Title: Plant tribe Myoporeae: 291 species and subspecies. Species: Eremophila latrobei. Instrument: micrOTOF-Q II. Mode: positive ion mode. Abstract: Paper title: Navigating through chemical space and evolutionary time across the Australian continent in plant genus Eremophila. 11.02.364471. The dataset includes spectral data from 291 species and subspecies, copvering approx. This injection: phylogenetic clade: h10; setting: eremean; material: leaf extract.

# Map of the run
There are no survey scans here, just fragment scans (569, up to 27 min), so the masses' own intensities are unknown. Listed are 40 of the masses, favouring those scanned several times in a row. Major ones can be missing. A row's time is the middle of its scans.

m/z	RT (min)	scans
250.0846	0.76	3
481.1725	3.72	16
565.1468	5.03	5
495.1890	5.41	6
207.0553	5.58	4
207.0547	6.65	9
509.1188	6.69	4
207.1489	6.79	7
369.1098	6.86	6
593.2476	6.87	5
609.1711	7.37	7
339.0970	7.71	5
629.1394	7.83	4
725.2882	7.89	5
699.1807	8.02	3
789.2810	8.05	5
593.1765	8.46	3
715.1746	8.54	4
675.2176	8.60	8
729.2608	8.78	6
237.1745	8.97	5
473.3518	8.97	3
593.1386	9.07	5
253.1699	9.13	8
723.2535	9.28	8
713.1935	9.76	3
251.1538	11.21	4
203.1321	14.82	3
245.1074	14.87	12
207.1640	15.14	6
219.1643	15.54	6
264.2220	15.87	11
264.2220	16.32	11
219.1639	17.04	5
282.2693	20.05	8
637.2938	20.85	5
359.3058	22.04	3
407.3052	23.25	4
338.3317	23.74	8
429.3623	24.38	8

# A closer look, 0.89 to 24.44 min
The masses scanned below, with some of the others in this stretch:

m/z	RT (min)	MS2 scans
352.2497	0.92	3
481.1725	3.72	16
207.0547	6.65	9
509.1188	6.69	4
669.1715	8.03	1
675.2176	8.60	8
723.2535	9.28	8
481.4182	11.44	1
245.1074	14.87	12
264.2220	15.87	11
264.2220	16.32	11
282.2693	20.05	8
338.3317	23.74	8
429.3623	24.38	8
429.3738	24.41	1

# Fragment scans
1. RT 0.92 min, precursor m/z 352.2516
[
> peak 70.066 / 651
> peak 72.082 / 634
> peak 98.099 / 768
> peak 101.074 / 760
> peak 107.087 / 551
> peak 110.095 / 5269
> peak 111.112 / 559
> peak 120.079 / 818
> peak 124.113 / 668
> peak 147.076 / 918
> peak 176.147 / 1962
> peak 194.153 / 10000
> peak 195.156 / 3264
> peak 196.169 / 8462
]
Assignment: Composition C20H34NO4+; not identified further.
Annotated peaks: 70.066 C4H8N+; 72.082 C4H10N+; 107.087 C8H11+; 110.095 C7H12N+; 120.079 C8H10N+; 124.113 C8H14N+; 194.153 C12H20NO+; 196.169 C12H22NO+

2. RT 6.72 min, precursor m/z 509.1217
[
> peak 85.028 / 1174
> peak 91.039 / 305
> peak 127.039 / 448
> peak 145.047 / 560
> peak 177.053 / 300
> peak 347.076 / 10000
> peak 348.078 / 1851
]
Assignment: Likely formula C23H24O13 ([M+H]+, ion C23H25O13+).
Annotated peaks: 85.028 C4H5O2+; 127.039 C6H7O3+; 347.076 C17H15O8+

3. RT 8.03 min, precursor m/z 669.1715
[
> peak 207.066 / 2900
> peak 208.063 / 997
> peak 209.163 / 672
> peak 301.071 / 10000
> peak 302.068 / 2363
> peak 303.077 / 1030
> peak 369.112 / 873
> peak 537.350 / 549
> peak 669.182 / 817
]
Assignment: Likely formula C33H32O15 ([M+H]+, ion C33H33O15+). Likely class: Flavonoids.
Annotated peaks: 207.066 C11H11O4+; 301.071 C16H13O6+; 369.112 C24H17O4+; 669.182 C33H33O15+ (precursor)
Ranked candidates for C33H32O15 [M+H]+: COc1cc(C=CC(=O)OCC2OC(Oc3cc4oc(-c5ccc(O)cc5)cc(=O)c4c(O)c3OC)C(O)C(O)C2O)cc(OC)c1O: 0.19; COc1cc(-c2cc(=O)c3c(O)cc(OC4OC(COC(=O)C=Cc5cc(OC)c(O)c(OC)c5)C(O)C(O)C4O)cc3o2)ccc1O (in silico): 0.08; not listed: 0.73

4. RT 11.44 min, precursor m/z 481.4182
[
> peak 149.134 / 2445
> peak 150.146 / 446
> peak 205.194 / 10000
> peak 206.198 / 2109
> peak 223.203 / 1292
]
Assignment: Composition C30H57O4+; not identified further.
Annotated peaks: 149.134 C11H17+; 205.194 C15H25+; 223.203 C15H27O+
Ranked candidates for C15H28O2 [2M+H]+: CC(C)(O)C1CCC2(C)CCCC(C)(O)C2C1: 0.08; 4-[2-(4-hydroxycyclohexyl)propan-2-yl]cyclohexan-1-ol, CC(C)(C1CCC(O)CC1)C1CCC(O)CC1: 0.06; not listed: 0.86

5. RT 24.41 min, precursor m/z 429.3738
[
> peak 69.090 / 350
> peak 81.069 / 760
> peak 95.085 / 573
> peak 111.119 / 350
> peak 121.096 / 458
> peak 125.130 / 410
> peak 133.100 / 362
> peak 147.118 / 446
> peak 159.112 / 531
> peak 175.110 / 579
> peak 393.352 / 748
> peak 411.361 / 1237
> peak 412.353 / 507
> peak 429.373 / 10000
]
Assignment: Composition C29H49O2+; not identified further.
Annotated peaks: 81.069 C6H9+; 95.085 C7H11+; 133.100 C10H13+; 147.118 C11H15+; 175.110 C12H15O+; 393.352 C29H45+; 411.361 C29H47O+; 429.373 C29H49O2+ (precursor)

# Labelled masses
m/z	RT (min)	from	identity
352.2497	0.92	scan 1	C20H34NO4+
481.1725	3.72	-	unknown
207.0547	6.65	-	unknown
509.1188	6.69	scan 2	probably C23H24O13 [M+H]+
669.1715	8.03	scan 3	probably C33H32O15 [M+H]+
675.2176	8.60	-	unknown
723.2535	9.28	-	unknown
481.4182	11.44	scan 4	C30H57O4+
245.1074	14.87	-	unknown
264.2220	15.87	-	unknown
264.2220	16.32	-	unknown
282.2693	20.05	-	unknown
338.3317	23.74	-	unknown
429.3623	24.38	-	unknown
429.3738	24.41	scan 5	C29H49O2+